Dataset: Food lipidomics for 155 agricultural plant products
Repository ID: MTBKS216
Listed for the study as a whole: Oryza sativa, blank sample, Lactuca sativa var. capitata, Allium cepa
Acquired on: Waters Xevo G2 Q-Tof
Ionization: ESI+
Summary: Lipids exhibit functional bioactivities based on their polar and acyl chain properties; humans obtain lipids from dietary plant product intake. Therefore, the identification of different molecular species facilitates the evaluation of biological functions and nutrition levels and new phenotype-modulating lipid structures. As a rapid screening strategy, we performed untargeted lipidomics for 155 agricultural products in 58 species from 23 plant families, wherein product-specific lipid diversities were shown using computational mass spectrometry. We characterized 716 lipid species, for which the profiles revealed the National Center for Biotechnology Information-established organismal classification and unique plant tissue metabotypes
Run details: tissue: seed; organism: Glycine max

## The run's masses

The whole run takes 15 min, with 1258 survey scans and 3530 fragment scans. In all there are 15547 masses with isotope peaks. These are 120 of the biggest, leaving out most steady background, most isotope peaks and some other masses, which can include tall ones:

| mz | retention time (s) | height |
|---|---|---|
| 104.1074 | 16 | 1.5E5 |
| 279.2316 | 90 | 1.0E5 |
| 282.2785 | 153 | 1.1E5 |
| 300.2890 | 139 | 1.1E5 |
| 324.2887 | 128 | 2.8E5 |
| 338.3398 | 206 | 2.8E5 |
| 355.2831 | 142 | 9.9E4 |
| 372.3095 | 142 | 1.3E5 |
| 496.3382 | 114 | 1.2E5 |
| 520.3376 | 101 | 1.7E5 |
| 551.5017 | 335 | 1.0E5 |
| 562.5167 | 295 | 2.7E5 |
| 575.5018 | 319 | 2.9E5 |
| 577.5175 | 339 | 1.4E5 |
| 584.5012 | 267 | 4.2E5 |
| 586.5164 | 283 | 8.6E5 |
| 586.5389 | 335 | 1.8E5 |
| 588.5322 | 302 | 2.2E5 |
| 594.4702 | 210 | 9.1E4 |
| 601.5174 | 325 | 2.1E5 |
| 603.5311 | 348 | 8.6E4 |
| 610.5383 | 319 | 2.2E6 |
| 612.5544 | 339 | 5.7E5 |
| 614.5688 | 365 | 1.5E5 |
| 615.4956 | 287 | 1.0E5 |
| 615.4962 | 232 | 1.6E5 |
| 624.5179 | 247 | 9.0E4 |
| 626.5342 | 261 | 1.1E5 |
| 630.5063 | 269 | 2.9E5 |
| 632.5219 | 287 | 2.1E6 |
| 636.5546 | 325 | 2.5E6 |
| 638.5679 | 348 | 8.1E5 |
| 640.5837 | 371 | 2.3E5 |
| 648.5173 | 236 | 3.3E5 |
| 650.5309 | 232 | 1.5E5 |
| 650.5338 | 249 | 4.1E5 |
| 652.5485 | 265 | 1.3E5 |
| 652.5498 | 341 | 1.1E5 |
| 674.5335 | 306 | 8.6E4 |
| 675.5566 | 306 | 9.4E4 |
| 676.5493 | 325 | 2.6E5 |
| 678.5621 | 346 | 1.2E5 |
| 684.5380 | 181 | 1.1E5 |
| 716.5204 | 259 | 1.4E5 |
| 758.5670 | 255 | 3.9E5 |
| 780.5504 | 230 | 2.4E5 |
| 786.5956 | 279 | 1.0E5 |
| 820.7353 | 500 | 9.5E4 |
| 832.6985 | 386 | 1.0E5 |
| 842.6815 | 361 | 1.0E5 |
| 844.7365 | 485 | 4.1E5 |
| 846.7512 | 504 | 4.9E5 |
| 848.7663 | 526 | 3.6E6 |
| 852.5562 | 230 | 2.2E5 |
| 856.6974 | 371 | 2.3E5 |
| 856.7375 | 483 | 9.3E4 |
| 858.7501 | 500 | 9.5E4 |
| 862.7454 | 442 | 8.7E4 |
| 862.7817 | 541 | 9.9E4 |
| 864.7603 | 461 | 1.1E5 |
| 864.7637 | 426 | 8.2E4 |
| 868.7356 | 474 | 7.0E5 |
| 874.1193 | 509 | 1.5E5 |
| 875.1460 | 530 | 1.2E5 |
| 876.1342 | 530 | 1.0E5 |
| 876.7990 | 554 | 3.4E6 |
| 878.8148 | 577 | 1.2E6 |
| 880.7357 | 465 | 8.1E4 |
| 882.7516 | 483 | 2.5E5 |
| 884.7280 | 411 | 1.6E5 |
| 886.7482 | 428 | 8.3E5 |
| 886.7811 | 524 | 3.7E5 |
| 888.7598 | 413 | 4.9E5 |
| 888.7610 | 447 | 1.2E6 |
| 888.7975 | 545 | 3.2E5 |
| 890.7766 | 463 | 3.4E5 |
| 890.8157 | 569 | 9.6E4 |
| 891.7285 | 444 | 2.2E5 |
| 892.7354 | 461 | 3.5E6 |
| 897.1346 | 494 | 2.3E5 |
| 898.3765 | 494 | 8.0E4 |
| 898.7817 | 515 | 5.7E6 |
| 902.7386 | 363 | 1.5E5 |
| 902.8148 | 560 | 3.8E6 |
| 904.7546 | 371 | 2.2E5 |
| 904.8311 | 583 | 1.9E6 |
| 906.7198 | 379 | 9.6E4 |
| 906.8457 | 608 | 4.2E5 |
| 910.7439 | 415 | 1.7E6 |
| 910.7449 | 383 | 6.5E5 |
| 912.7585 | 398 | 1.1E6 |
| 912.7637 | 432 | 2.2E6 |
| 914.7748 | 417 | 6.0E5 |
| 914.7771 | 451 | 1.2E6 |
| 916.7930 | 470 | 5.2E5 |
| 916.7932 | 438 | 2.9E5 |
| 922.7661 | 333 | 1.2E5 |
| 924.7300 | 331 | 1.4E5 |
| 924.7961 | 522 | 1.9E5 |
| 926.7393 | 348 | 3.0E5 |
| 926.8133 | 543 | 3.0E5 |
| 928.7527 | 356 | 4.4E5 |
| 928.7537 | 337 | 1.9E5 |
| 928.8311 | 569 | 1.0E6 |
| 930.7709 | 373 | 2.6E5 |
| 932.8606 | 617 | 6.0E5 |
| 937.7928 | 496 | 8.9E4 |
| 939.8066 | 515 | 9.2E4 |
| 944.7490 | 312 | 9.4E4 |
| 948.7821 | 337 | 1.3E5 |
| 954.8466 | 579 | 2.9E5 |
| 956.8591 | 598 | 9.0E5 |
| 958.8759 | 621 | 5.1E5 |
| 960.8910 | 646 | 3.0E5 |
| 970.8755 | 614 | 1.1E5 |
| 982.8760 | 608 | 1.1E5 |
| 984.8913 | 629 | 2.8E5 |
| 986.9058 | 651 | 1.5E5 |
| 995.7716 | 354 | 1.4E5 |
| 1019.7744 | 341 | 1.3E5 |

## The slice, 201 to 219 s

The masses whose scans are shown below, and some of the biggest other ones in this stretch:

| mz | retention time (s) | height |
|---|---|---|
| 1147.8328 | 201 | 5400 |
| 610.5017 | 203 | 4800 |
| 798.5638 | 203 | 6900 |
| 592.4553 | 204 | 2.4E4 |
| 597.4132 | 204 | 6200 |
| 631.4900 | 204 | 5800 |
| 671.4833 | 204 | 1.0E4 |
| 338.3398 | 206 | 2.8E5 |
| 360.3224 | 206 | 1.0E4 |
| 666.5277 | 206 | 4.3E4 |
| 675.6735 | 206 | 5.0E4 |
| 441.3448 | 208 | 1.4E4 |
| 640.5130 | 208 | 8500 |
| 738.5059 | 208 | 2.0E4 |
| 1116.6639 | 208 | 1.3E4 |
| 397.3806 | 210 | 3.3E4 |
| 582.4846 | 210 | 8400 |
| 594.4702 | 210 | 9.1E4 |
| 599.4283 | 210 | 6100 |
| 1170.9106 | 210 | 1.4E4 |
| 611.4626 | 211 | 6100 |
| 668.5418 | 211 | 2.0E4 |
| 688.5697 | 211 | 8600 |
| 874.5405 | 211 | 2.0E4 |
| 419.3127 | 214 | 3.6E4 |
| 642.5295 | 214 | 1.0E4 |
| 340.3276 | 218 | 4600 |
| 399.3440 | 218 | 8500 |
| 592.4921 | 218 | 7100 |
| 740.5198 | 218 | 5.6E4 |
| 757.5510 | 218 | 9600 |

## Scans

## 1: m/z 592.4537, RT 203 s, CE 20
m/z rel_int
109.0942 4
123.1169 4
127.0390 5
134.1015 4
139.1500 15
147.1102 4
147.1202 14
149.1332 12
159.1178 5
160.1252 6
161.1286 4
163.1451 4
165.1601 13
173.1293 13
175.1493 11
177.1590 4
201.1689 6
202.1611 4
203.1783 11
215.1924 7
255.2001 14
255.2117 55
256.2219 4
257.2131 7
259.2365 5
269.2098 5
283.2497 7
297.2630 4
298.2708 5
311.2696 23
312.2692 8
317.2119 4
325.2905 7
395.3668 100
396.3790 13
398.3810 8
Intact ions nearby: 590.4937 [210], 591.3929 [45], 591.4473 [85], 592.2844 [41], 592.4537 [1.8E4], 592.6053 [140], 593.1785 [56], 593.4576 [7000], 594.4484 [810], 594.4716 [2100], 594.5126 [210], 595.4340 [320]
Peaks explained: 395.3668 C29H47+, 325.2905 C24H37+, 312.2692 C22H34N+, 255.2117 C19H27+, 203.1783 C15H23+, 149.1332 C11H17+. [M+NH4]+ of C35H58O6; probably Stigmasterol glucoside, CCC(C=CC(C)C1CCC2C3CC=C4CC(OC5OC(CO)C(O)C(O)C5O)CCC4(C)C3CCC12C)C(C)C or a near isomer. Estimated probability 0.86. Likely class: Steroids and steroid derivatives.
Structure candidates for C35H58O6 [M+NH4]+, most likely first:
26% Stigmasterol glucoside, CCC(C=CC(C)C1CCC2C3CC=C4CC(OC5OC(CO)C(O)C(O)C5O)CCC4(C)C3CCC12C)C(C)C
9% CCC(C=CC(C)C1CCC2C3CCC4=CC(OC5OC(CO)C(O)C(O)C5O)CCC4(C)C3CCC12C)C(C)C
9% Clerosterol glucoside, C=C(C)C(CC)CCC(C)C1CCC2C3CC=C4CC(OC5OC(CO)C(O)C(O)C5O)CCC4(C)C3CCC12C
5% alpha-Spinasterol glucoside, CCC(C=CC(C)C1CCC2C3=CCC4CC(OC5OC(CO)C(O)C(O)C5O)CCC4(C)C3CCC21C)C(C)C
3% CC(C)C(C)C1CC1C(C)C1CCC2C3CC=C4CC(OC5OC(CO)C(O)C(O)C5O)CCC4(C)C3CCC12C (in silico)
48% something else

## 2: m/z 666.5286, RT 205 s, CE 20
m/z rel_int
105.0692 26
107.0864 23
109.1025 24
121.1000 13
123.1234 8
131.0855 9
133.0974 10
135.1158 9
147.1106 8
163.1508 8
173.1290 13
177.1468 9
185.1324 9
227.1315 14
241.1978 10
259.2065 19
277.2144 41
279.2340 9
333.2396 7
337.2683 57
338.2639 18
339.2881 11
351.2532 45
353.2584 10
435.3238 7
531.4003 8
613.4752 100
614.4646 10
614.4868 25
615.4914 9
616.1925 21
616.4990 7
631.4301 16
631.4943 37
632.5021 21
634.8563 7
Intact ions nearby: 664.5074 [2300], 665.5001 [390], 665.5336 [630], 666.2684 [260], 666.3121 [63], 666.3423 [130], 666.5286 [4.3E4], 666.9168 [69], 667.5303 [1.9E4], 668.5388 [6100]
Ion formula probably C39H72NO7+. A better scan would help confirm this.

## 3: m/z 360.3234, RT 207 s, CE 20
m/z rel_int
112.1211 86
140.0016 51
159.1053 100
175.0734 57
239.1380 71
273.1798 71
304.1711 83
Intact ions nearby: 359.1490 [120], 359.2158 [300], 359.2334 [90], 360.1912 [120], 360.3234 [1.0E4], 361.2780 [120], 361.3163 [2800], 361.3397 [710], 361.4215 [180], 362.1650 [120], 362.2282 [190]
Ion formula probably C22H43NNaO+. This ion alone may not settle the call. Much of the strong signal is not assigned to this ion.

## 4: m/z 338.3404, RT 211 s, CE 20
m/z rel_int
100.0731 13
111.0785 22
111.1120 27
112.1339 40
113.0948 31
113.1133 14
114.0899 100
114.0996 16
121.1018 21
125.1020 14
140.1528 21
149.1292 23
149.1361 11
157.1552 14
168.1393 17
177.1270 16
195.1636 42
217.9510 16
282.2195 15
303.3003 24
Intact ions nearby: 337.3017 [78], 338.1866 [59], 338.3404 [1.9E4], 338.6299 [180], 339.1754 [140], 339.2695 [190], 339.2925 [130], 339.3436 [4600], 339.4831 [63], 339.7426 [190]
Appears at about the same time as scan 3, and together they fit one molecule, C22H43NO, as [M+Na]+ there and [M+H]+ here. That would make the ion C22H44NO+.

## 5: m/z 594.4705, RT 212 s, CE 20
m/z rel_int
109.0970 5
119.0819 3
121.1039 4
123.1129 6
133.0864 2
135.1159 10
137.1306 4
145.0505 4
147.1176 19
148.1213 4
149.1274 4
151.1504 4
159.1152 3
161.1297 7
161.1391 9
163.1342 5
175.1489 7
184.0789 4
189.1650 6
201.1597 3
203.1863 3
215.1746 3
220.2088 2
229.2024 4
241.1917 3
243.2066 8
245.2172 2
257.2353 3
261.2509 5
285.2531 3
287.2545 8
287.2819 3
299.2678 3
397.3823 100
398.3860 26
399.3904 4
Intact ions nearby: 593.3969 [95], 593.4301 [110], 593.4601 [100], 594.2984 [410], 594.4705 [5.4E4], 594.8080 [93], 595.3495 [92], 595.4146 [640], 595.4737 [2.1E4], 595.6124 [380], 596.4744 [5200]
[M+NH4]+ of C35H60O6; probably Daucosterol, CCC(CCC(C)C1CCC2C3CC=C4CC(OC5OC(CO)C(O)C(O)C5O)CCC4(C)C3CCC12C)C(C)C or a near isomer. Estimated probability 0.80. Likely class: Steroids and steroid derivatives. A better scan would help confirm this.
Structure candidates for C35H60O6 [M+NH4]+, most likely first:
40% Daucosterol, CCC(CCC(C)C1CCC2C3CC=C4CC(OC5OC(CO)C(O)C(O)C5O)CCC4(C)C3CCC12C)C(C)C
7% CCC(CCC(C)C1CCC2CC3CC=C4C(OC5OC(CO)C(O)C(O)C5O)CCCC4(C)C3CC21C)C(C)C
5% CCC(CCC(C)C1CCC2(C)C3CC=C4CC(OC5OC(CO)C(O)C(O)C5O)CCC4C3CCC12C)C(C)C
48% something else

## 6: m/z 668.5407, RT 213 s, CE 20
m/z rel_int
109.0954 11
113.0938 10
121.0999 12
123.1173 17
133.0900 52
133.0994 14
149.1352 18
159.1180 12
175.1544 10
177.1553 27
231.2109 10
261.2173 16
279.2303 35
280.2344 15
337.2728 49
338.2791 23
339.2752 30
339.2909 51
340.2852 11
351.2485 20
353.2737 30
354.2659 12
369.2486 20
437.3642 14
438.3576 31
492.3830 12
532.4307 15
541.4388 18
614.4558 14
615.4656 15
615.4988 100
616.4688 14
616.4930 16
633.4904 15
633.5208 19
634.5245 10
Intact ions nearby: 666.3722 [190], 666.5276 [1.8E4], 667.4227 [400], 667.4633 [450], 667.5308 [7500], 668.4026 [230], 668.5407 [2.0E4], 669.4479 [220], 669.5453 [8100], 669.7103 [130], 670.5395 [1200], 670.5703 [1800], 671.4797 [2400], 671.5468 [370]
Unknown.

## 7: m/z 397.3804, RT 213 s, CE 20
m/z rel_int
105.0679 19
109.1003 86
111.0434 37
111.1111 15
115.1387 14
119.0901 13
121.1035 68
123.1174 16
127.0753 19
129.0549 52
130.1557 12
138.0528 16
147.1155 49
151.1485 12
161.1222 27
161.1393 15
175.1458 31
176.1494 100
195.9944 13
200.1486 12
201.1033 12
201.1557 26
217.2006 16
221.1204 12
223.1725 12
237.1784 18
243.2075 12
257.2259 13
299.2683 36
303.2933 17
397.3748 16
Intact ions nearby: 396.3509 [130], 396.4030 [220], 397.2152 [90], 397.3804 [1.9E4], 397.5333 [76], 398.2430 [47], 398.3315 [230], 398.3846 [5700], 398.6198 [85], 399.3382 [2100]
Comes out with scan 5, whose fragments include this mass, so it may be a piece broken off in the ion source. Going by this scan only: Ion formula C29H49+; adduct and structure open. May be an in-source fragment. Much of the strong signal is not assigned to this ion.

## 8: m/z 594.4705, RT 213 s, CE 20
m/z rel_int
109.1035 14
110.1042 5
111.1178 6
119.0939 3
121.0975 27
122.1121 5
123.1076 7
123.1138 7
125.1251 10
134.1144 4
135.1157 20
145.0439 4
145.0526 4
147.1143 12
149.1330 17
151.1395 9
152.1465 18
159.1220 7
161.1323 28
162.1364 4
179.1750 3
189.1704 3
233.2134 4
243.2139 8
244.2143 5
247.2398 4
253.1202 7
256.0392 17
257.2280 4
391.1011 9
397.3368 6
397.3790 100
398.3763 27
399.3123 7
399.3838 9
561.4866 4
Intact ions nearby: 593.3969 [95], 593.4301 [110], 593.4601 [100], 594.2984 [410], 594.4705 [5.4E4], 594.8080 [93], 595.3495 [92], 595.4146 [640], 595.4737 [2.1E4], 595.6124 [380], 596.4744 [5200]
Assigned product ions: 399.3123 C23H43O5+, 398.3763 C28H48N+, 161.1323 C12H17+, 149.1330 C11H17+, 111.1178 C8H15+. Ion formula C35H64NO6+; adduct and structure open.

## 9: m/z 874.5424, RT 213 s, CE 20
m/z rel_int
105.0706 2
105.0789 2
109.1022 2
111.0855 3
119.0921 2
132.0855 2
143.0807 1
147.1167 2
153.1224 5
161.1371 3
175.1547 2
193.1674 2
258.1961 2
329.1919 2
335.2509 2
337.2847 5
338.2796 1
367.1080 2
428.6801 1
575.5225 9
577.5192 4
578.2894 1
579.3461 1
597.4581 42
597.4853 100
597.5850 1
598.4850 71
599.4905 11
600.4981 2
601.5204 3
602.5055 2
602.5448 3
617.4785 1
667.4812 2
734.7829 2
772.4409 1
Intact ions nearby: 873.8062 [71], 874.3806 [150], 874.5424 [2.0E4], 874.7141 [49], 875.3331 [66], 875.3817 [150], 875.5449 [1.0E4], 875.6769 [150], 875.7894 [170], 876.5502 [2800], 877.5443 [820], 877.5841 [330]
Ion formula C45H81NO13P+; adduct and structure open. Estimated probability 0.98. Likely class: Glycerophospholipids. A better scan would help confirm this.

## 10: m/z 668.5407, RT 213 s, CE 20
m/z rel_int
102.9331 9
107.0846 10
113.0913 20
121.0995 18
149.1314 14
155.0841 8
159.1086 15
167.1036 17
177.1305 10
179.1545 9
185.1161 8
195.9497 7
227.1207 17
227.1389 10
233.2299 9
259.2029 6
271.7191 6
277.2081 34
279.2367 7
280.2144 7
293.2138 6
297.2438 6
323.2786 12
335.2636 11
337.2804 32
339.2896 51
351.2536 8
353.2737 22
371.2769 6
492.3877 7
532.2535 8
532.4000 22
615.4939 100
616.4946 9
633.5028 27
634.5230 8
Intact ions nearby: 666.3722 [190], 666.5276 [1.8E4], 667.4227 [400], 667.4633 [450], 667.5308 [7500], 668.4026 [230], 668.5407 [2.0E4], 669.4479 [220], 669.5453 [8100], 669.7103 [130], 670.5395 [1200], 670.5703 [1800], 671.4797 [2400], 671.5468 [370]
Unassigned.

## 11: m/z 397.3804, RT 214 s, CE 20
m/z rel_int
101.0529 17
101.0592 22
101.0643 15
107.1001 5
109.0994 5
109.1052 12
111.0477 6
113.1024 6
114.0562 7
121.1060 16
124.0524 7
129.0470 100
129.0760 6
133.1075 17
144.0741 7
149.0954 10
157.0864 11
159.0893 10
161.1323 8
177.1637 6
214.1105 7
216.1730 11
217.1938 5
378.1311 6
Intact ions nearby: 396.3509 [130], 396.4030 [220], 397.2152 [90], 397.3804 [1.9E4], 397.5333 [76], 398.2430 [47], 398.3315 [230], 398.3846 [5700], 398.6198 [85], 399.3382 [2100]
Comes out with scan 5, whose fragments include this mass, so it may be a piece broken off in the ion source. Without that clue: Ion formula C29H49+; adduct and structure open. May be an in-source fragment. Much of the strong signal is not assigned to this ion.

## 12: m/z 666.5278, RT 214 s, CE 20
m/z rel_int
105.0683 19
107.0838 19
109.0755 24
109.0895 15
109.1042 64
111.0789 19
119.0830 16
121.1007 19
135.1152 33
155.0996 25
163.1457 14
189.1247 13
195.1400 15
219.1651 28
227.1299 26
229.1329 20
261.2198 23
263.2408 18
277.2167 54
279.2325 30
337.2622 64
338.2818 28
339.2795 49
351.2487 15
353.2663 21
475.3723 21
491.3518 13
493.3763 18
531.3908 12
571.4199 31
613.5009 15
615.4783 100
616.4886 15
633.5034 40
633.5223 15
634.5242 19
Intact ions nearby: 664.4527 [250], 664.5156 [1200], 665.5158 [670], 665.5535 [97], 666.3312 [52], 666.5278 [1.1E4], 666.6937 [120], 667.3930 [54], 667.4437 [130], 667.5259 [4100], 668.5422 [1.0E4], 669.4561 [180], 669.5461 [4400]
Ion formula probably C39H72NO7+. This ion alone may not settle the call. Much of the strong signal is not assigned to this ion.

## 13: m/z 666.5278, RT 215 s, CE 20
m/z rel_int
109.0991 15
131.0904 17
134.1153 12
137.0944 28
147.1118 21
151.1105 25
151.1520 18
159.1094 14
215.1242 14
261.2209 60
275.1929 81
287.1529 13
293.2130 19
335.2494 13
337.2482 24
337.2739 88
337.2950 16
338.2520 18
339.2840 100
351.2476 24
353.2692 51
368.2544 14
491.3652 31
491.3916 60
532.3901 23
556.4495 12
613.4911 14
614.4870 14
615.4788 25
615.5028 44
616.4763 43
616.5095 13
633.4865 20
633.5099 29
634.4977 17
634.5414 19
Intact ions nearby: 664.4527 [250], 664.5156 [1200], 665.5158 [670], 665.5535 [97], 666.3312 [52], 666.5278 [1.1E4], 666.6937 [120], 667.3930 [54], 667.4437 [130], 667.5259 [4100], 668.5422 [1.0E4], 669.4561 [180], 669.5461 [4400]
Ion formula probably C39H72NO7+. This ion alone may not settle the call.

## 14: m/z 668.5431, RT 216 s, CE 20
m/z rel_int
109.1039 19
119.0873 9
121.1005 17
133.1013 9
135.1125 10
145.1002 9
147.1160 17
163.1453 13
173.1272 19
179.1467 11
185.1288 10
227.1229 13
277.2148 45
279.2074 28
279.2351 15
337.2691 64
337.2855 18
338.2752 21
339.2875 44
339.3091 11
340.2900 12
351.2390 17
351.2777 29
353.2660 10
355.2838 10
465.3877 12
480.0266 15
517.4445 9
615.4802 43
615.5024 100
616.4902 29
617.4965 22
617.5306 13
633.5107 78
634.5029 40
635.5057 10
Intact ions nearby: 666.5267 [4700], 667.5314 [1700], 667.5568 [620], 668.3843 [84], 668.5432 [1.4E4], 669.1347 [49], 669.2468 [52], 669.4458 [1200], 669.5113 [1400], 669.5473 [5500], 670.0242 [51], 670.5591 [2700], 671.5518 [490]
Peaks explained: 633.5107 C39H69O6+, 339.2875 C21H39O3+, 277.2148 C18H29O2+. Ion formula probably C39H74NO7+.

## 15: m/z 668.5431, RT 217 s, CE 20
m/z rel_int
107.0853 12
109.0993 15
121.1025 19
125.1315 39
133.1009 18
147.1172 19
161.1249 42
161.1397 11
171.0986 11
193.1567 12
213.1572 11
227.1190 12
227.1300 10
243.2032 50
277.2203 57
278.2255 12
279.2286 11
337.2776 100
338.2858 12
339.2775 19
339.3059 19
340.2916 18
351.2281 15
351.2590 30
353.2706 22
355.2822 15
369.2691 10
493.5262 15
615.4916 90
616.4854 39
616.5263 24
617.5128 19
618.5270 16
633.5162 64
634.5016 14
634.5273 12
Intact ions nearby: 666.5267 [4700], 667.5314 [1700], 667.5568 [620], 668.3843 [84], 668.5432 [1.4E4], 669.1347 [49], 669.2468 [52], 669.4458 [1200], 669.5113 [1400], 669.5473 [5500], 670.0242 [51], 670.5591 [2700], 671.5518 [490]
Ion formula probably C39H74NO7+. The call may need more than this one scan.

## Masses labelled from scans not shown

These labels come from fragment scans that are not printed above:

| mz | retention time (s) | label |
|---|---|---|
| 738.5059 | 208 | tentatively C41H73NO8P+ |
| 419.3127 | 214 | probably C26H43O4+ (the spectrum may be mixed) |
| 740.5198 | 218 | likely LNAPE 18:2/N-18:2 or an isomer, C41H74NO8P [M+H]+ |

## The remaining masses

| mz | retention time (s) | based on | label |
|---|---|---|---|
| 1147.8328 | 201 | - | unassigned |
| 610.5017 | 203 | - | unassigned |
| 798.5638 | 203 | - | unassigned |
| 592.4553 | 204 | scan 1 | likely Stigmasterol glucoside or an isomer, C35H58O6 [M+NH4]+ |
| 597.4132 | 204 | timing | probably [M+Na]+ of the molecule that gives 592.4553 (likely Stigmasterol glucoside or an isomer) |
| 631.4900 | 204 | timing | probably [M+H-H2O]+ of the molecule that gives 666.5277 (tentatively C39H68O7) |
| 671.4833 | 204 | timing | probably [M+Na]+ of the molecule that gives 666.5277 (tentatively C39H68O7) |
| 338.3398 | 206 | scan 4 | tentatively C22H44NO+, which with 360.3224 and 675.6735 fits [M+H]+ of C22H43NO |
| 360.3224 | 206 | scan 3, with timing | probably [M+Na]+ of the molecule that gives 338.3398 (tentatively C22H43NO) |
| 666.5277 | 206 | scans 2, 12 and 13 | tentatively C39H72NO7+, which with 671.4833 and 631.4900 fits [M+NH4]+ of C39H68O7 |
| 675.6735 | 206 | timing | probably [2M+H]+ of the molecule that gives 338.3398 (tentatively C22H43NO) |
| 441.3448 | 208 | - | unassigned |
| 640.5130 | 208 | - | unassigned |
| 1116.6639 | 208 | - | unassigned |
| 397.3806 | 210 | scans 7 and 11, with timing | C29H49+, probably an in-source fragment of the molecule that gives 594.4702 (likely Daucosterol or an isomer) |
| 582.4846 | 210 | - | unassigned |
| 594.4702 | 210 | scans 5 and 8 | likely Daucosterol or an isomer, C35H60O6 [M+NH4]+ |
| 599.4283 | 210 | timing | probably [M+Na]+ of the molecule that gives 594.4702 (likely Daucosterol or an isomer) |
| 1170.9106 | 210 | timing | probably [2M+NH4]+ of the molecule that gives 594.4702 (likely Daucosterol or an isomer) |
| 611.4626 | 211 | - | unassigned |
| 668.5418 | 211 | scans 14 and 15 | tentatively C39H74NO7+ |
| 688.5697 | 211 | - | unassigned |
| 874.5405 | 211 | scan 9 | probably C45H81NO13P+ |
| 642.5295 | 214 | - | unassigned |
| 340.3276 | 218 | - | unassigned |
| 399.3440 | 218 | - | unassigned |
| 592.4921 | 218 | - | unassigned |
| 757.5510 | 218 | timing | probably [M+NH4]+ of the molecule that gives 740.5198 (likely LNAPE 18:2/N-18:2 or an isomer) |

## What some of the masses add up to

- At 204 s, 2 masses probably come from one molecule, likely Stigmasterol glucoside or an isomer (C35H58O6): 592.4553 [M+NH4]+ and 597.4132 [M+Na]+.
- At 206 s, 3 masses probably come from one molecule, C22H43NO: 338.3398 [M+H]+, 360.3224 [M+Na]+ and 675.6735 [2M+H]+.
- At 206 s, 3 masses probably come from one molecule, C39H68O7: 666.5277 [M+NH4]+, 671.4833 [M+Na]+ and 631.4900 [M+H-H2O]+.
- At 210 s, 4 masses probably come from one molecule, likely Daucosterol or an isomer (C35H60O6): 594.4702 [M+NH4]+, 599.4283 [M+Na]+, 1170.9106 [2M+NH4]+ and 397.3806 fragment.
- At 218 s, 2 masses probably come from one molecule, likely LNAPE 18:2/N-18:2 or an isomer (C41H74NO8P): 740.5198 [M+H]+ and 757.5510 [M+NH4]+.